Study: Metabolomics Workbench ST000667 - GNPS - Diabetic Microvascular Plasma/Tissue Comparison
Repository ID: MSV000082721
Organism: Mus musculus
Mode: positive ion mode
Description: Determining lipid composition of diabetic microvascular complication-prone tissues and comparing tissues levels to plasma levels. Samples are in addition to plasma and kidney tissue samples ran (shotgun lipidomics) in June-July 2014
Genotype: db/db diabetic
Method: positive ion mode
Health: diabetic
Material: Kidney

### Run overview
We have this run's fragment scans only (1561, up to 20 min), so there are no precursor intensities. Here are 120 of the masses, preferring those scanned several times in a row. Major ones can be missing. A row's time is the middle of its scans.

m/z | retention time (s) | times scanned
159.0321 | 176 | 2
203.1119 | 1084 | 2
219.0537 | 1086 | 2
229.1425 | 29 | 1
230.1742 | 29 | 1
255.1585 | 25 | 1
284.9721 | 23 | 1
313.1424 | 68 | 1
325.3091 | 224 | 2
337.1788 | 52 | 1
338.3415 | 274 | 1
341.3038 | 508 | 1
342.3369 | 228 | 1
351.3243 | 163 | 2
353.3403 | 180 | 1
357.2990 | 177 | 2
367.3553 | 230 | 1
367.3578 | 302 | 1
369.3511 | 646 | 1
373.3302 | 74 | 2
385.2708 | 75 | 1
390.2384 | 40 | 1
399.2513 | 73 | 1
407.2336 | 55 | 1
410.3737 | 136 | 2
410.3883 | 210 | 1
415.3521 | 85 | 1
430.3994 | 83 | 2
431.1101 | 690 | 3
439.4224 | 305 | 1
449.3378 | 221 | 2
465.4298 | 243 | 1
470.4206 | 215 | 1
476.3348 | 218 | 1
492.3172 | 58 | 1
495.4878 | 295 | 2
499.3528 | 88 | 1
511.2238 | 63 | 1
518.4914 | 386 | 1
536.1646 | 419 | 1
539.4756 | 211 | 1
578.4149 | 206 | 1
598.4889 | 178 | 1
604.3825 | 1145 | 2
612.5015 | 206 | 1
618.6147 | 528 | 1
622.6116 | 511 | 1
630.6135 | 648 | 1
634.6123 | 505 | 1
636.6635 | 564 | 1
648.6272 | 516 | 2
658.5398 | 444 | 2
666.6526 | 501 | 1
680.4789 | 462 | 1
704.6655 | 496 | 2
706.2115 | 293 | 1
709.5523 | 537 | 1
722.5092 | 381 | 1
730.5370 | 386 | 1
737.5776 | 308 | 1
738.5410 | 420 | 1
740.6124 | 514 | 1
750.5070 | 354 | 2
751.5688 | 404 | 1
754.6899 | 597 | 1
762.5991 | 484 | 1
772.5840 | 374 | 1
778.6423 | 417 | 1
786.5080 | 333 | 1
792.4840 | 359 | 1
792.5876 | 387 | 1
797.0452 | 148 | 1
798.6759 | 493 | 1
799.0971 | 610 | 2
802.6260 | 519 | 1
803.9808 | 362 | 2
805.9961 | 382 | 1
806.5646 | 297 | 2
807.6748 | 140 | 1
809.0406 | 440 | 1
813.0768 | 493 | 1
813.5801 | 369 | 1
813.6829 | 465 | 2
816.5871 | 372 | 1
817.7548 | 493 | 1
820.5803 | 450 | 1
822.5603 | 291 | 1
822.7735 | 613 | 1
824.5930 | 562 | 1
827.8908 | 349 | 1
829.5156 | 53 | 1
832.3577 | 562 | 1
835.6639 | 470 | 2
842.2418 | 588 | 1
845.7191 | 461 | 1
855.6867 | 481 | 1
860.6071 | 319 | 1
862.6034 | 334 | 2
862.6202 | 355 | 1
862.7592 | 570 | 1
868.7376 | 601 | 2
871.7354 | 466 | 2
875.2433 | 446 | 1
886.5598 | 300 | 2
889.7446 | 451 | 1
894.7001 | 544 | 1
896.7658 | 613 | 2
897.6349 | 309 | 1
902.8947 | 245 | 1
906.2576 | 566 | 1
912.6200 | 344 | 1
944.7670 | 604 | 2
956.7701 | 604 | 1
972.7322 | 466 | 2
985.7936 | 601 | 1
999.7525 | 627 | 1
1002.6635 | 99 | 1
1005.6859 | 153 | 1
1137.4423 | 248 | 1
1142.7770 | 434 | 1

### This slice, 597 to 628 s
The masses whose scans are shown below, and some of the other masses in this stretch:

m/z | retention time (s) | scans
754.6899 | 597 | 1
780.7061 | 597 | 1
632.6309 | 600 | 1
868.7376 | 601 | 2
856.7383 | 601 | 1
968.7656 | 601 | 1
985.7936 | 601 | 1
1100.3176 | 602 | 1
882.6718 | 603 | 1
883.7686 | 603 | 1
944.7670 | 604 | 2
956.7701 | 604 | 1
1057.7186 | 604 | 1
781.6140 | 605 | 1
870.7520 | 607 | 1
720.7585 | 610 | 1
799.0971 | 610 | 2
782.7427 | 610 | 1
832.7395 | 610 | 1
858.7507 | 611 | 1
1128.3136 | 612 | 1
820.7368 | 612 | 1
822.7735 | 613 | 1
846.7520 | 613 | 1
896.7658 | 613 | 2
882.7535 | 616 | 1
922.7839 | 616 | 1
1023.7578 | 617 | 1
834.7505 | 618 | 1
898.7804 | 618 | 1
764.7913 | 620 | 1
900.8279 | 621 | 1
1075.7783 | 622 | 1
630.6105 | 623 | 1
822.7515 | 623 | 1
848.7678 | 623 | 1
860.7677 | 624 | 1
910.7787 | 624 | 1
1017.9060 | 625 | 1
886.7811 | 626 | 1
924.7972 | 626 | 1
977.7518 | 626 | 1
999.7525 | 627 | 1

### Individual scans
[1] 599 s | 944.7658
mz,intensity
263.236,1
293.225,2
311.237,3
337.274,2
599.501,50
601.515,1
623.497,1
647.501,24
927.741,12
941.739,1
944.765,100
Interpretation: Lipid: TG 58:10 (C61H98O6, [M+NH4]+).
Peaks:
- 311.237: C22H31O+
- 337.274: C21H37O3+
- 599.501: C39H67O4+
- 647.501: C43H67O4+
- 927.741: C61H99O6+ loss of NH3
- 944.765: C61H102NO6+ precursor

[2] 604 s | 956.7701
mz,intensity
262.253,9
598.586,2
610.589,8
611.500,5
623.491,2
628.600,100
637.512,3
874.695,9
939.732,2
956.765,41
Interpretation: Tentative composition C62H102NO6+.
Peaks:
- 262.253: C18H32N+
- 611.500: C40H67O4+
- 874.695: C56H92NO6+ loss of C6H10
- 956.765: C62H102NO6+ precursor

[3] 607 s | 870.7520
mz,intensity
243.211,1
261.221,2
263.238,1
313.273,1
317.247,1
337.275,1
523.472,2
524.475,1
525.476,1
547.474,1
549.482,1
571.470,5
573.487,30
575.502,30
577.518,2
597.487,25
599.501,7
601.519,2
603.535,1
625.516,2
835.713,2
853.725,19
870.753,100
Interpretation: Lipid: TG 52:5 (C55H96O6, [M+NH4]+).
Peaks:
- 261.221: C18H29O+
- 523.472: C33H63O4+
- 571.470: C37H63O4+
- 573.487: C37H65O4+
- 575.502: C37H67O4+
- 577.518: C37H69O4+
- 597.487: C39H65O4+
- 599.501: C39H67O4+
- 601.519: C39H69O4+
- 625.516: C41H69O4+
- 835.713: C55H95O5+ loss of H2O + NH3
- 853.725: C55H97O6+ loss of NH3
- 870.753: C55H100NO6+ precursor

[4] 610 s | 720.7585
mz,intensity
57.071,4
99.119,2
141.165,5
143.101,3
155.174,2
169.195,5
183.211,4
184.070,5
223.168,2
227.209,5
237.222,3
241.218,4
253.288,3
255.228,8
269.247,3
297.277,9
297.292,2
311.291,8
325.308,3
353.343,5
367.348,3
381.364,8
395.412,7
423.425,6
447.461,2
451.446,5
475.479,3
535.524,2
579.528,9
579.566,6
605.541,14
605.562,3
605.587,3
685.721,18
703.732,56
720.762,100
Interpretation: Tentative composition C48H98NO2+. Confidence 0.52.
Peaks:
- 57.071: C4H9+
- 141.165: C10H21+
- 169.195: C12H25+
- 183.211: C13H27+
- 237.222: C16H29O+
- 241.218: C15H29O2+
- 253.288: C18H37+
- 269.247: C17H33O2+
- 353.343: C23H45O2+
- 685.721: C48H93O+ loss of H2O + NH3
- 703.732: C48H95O2+ loss of NH3
- 720.762: C48H98NO2+ precursor

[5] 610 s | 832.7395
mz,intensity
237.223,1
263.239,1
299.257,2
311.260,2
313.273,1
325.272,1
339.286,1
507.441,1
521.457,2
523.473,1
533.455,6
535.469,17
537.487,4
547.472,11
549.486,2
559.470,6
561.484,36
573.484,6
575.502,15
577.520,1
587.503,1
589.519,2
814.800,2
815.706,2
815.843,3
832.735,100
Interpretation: [M+NH4]+ of TG 49:3, C52H94O6 (rule-based lipid annotation).
Peaks:
- 299.257: C18H35O3+
- 311.260: C19H35O3+
- 521.457: C33H61O4+
- 533.455: C34H61O4+
- 535.469: C34H63O4+
- 537.487: C34H65O4+
- 547.472: C35H63O4+
- 549.486: C35H65O4+
- 559.470: C36H63O4+
- 575.502: C37H67O4+
- 589.519: C38H69O4+
- 832.735: C52H98NO6+ precursor

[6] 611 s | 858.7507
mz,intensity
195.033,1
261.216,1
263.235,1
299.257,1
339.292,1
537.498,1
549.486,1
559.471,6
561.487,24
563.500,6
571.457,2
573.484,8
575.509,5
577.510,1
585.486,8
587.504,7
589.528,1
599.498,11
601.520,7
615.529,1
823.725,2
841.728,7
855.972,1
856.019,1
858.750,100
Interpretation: Ion formula C54H100NO6+; adduct and structure open. Confidence 0.99. Likely class: Glycerolipids.
Peaks:
- 559.471: C36H63O4+
- 561.487: C36H65O4+
- 563.500: C36H67O4+
- 573.484: C37H65O4+
- 585.486: C38H65O4+
- 587.504: C38H67O4+
- 601.520: C39H69O4+
- 823.725: C54H95O5+ loss of H2O + NH3
- 841.728: C54H97O6+ loss of NH3
- 858.750: C54H100NO6+ precursor

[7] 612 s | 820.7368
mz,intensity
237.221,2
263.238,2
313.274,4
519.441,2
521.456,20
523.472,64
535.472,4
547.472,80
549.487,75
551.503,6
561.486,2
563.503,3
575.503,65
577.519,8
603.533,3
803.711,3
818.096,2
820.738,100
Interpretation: triacylglycerol; TG 48:2; C51H94O6; [M+NH4]+.
Peaks:
- 313.274: C19H37O3+
- 521.456: C33H61O4+
- 523.472: C33H63O4+
- 535.472: C34H63O4+
- 547.472: C35H63O4+
- 549.487: C35H65O4+
- 551.503: C35H67O4+
- 575.503: C37H67O4+
- 577.519: C37H69O4+
- 820.738: C51H98NO6+ precursor

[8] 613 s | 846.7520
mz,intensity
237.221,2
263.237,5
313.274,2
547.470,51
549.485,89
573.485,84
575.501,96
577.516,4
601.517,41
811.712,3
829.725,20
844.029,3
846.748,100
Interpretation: Level 3: TG 50:3 | C53H96O6 | [M+NH4]+.
Peaks:
- 263.237: C18H31O+
- 547.470: C35H63O4+
- 549.485: C35H65O4+
- 573.485: C37H65O4+
- 575.501: C37H67O4+
- 577.516: C37H69O4+
- 601.517: C39H69O4+
- 829.725: C53H97O6+ loss of NH3
- 846.748: C53H100NO6+ precursor

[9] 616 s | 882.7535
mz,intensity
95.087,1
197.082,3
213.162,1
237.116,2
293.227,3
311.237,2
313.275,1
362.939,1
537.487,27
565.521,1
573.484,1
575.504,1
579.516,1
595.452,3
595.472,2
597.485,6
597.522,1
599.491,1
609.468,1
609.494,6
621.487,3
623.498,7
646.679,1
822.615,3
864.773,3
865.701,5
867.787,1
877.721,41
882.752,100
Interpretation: [M+NH4]+ of TG 53:6, C56H96O6 (rule-based lipid annotation).
Peaks:
- 197.082: C10H13O4+
- 293.227: C22H29+
- 311.237: C22H31O+
- 537.487: C34H65O4+
- 595.472: C39H63O4+
- 597.485: C39H65O4+
- 609.494: C36H67NO6+•
- 882.752: C56H100NO6+ precursor

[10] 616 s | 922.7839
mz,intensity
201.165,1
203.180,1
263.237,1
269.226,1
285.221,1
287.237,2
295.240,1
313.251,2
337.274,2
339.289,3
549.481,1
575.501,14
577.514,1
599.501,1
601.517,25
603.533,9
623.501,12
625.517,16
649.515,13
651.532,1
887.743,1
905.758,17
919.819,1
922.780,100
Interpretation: triacylglycerol; TG 56:7; C59H100O6; [M+NH4]+.
Peaks:
- 203.180: C15H23+
- 269.226: C20H29+
- 287.237: C20H31O+
- 313.251: C22H33O+
- 337.274: C21H37O3+
- 339.289: C21H39O3+
- 575.501: C37H67O4+
- 599.501: C39H67O4+
- 601.517: C39H69O4+
- 603.533: C39H71O4+
- 623.501: C41H67O4+
- 625.517: C41H69O4+
- 887.743: C59H99O5+ loss of H2O + NH3
- 905.758: C59H101O6+ loss of NH3
- 922.780: C59H104NO6+ precursor

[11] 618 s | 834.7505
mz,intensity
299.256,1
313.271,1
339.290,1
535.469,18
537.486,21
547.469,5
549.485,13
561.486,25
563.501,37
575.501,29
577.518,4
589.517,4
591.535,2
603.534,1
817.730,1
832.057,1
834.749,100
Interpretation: Level 3: TG 49:2 | C52H96O6 | [M+NH4]+.
Peaks:
- 535.469: C34H63O4+
- 537.486: C34H65O4+
- 547.469: C35H63O4+
- 549.485: C35H65O4+
- 561.486: C36H65O4+
- 563.501: C36H67O4+
- 575.501: C37H67O4+
- 577.518: C37H69O4+
- 589.517: C38H69O4+
- 591.535: C38H71O4+
- 834.749: C52H100NO6+ precursor

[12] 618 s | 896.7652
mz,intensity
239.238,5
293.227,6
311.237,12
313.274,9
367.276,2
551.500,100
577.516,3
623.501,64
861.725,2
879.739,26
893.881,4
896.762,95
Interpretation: Level 3: TG 54:6 | C57H98O6 | [M+NH4]+.
Peaks:
- 239.238: C16H31O+
- 293.227: C22H29+
- 311.237: C22H31O+
- 313.274: C19H37O3+
- 551.500: C35H67O4+
- 623.501: C41H67O4+
- 879.739: C57H99O6+ loss of NH3
- 896.762: C57H102NO6+ precursor

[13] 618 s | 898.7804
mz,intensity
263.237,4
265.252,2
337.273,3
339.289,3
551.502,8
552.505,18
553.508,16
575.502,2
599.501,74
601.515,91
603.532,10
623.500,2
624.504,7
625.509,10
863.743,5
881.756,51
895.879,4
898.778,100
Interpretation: [M+NH4]+ of TG 54:5, C57H100O6 (rule-based lipid annotation). Only the total of carbons and double bonds is known.
Peaks:
- 263.237: C18H31O+
- 551.502: C35H67O4+
- 599.501: C39H67O4+
- 601.515: C39H69O4+
- 603.532: C39H71O4+
- 625.509: C40H67NO4+•
- 881.756: C57H101O6+ loss of NH3
- 898.778: C57H104NO6+ precursor

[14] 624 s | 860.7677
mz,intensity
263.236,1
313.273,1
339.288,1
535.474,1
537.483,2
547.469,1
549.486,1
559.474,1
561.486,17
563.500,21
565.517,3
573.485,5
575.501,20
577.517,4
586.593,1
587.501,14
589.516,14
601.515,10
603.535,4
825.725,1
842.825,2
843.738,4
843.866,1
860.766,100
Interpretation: Level 3: TG 51:3 | C54H98O6 | [M+NH4]+.
Peaks:
- 339.288: C21H39O3+
- 535.474: C34H63O4+
- 547.469: C35H63O4+
- 549.486: C35H65O4+
- 559.474: C36H63O4+
- 561.486: C36H65O4+
- 565.517: C36H69O4+
- 573.485: C37H65O4+
- 575.501: C37H67O4+
- 577.517: C37H69O4+
- 587.501: C38H67O4+
- 589.516: C38H69O4+
- 603.535: C39H71O4+
- 843.738: C54H99O6+ loss of NH3
- 860.766: C54H102NO6+ precursor

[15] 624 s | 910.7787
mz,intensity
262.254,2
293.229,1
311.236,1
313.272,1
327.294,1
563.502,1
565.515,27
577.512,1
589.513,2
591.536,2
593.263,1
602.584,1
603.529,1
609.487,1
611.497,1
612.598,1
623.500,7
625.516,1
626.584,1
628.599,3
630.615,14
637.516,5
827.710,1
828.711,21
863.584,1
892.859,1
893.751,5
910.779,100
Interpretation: The ion is best explained as C58H104NO6+.
Peaks:
- 262.254: C18H32N+
- 311.236: C22H31O+
- 591.536: C38H71O4+
- 623.500: C41H67O4+
- 630.615: C42H80NO2+
- 637.516: C42H69O4+
- 828.711: C52H94NO6+ loss of C6H10
- 910.779: C58H104NO6+ precursor

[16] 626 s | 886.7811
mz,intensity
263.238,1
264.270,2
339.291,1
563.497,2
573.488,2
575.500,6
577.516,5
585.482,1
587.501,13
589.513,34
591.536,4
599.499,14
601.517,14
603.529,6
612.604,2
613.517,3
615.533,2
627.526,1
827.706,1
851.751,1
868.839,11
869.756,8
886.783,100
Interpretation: triacylglycerol; TG 53:4; C56H100O6; [M+NH4]+.
Peaks:
- 264.270: C18H34N+
- 573.488: C37H65O4+
- 575.500: C37H67O4+
- 577.516: C37H69O4+
- 587.501: C38H67O4+
- 591.536: C38H71O4+
- 601.517: C39H69O4+
- 613.517: C40H69O4+
- 615.533: C40H71O4+
- 869.756: C56H101O6+ loss of NH3
- 886.783: C56H104NO6+ precursor

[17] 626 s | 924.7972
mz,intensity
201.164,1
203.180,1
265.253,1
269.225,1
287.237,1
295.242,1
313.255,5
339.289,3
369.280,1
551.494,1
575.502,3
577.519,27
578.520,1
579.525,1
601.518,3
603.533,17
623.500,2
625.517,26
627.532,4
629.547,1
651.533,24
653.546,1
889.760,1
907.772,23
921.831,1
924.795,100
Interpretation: [M+NH4]+ of TG 56:6, C59H102O6 (rule-based lipid annotation).
Peaks:
- 287.237: C20H31O+
- 295.242: C22H31+
- 313.255: C22H33O+
- 339.289: C21H39O3+
- 575.502: C37H67O4+
- 577.519: C37H69O4+
- 601.518: C39H69O4+
- 603.533: C39H71O4+
- 623.500: C41H67O4+
- 625.517: C41H69O4+
- 627.532: C41H71O4+
- 651.533: C43H71O4+
- 889.760: C59H101O5+ loss of H2O + NH3
- 907.772: C59H103O6+ loss of NH3
- 924.795: C59H106NO6+ precursor

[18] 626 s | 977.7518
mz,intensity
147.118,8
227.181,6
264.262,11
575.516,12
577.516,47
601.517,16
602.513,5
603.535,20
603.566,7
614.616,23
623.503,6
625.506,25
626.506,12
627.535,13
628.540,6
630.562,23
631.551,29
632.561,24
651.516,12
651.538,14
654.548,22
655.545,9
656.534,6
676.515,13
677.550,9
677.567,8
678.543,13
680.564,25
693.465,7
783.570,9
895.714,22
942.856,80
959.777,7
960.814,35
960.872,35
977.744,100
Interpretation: Ion formula C63H102NaO6+; adduct and structure open. This ion alone may not settle the call.

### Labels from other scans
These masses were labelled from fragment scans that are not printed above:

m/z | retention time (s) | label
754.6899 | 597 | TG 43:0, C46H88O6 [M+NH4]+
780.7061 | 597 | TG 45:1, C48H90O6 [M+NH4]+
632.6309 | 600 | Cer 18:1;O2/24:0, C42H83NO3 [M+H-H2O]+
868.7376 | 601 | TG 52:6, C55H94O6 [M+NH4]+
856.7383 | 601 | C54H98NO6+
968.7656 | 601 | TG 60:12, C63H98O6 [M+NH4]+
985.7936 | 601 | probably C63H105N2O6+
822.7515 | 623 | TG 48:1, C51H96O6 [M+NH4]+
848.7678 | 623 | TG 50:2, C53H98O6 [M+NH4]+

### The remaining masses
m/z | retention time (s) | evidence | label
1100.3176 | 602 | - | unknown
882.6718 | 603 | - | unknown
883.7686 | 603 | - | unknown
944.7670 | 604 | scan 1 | TG 58:10, C61H98O6 [M+NH4]+
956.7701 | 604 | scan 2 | tentatively C62H102NO6+
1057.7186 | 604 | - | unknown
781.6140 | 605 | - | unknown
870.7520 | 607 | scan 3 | TG 52:5, C55H96O6 [M+NH4]+
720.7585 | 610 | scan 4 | tentatively C48H98NO2+
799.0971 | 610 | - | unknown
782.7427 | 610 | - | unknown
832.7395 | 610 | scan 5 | TG 49:3, C52H94O6 [M+NH4]+
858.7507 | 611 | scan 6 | C54H100NO6+
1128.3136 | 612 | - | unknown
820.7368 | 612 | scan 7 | TG 48:2, C51H94O6 [M+NH4]+
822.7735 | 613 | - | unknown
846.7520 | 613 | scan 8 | TG 50:3, C53H96O6 [M+NH4]+
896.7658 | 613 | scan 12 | TG 54:6, C57H98O6 [M+NH4]+
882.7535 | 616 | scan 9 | TG 53:6, C56H96O6 [M+NH4]+
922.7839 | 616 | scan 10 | TG 56:7, C59H100O6 [M+NH4]+
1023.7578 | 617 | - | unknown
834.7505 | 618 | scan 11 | TG 49:2, C52H96O6 [M+NH4]+
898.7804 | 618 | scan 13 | TG 54:5, C57H100O6 [M+NH4]+
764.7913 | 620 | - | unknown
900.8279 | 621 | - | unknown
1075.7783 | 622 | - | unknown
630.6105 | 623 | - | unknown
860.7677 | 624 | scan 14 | TG 51:3, C54H98O6 [M+NH4]+
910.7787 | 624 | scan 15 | C58H104NO6+
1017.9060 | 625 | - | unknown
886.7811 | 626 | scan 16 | TG 53:4, C56H100O6 [M+NH4]+
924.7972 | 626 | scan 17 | TG 56:6, C59H102O6 [M+NH4]+
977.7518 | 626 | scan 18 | probably C63H102NaO6+
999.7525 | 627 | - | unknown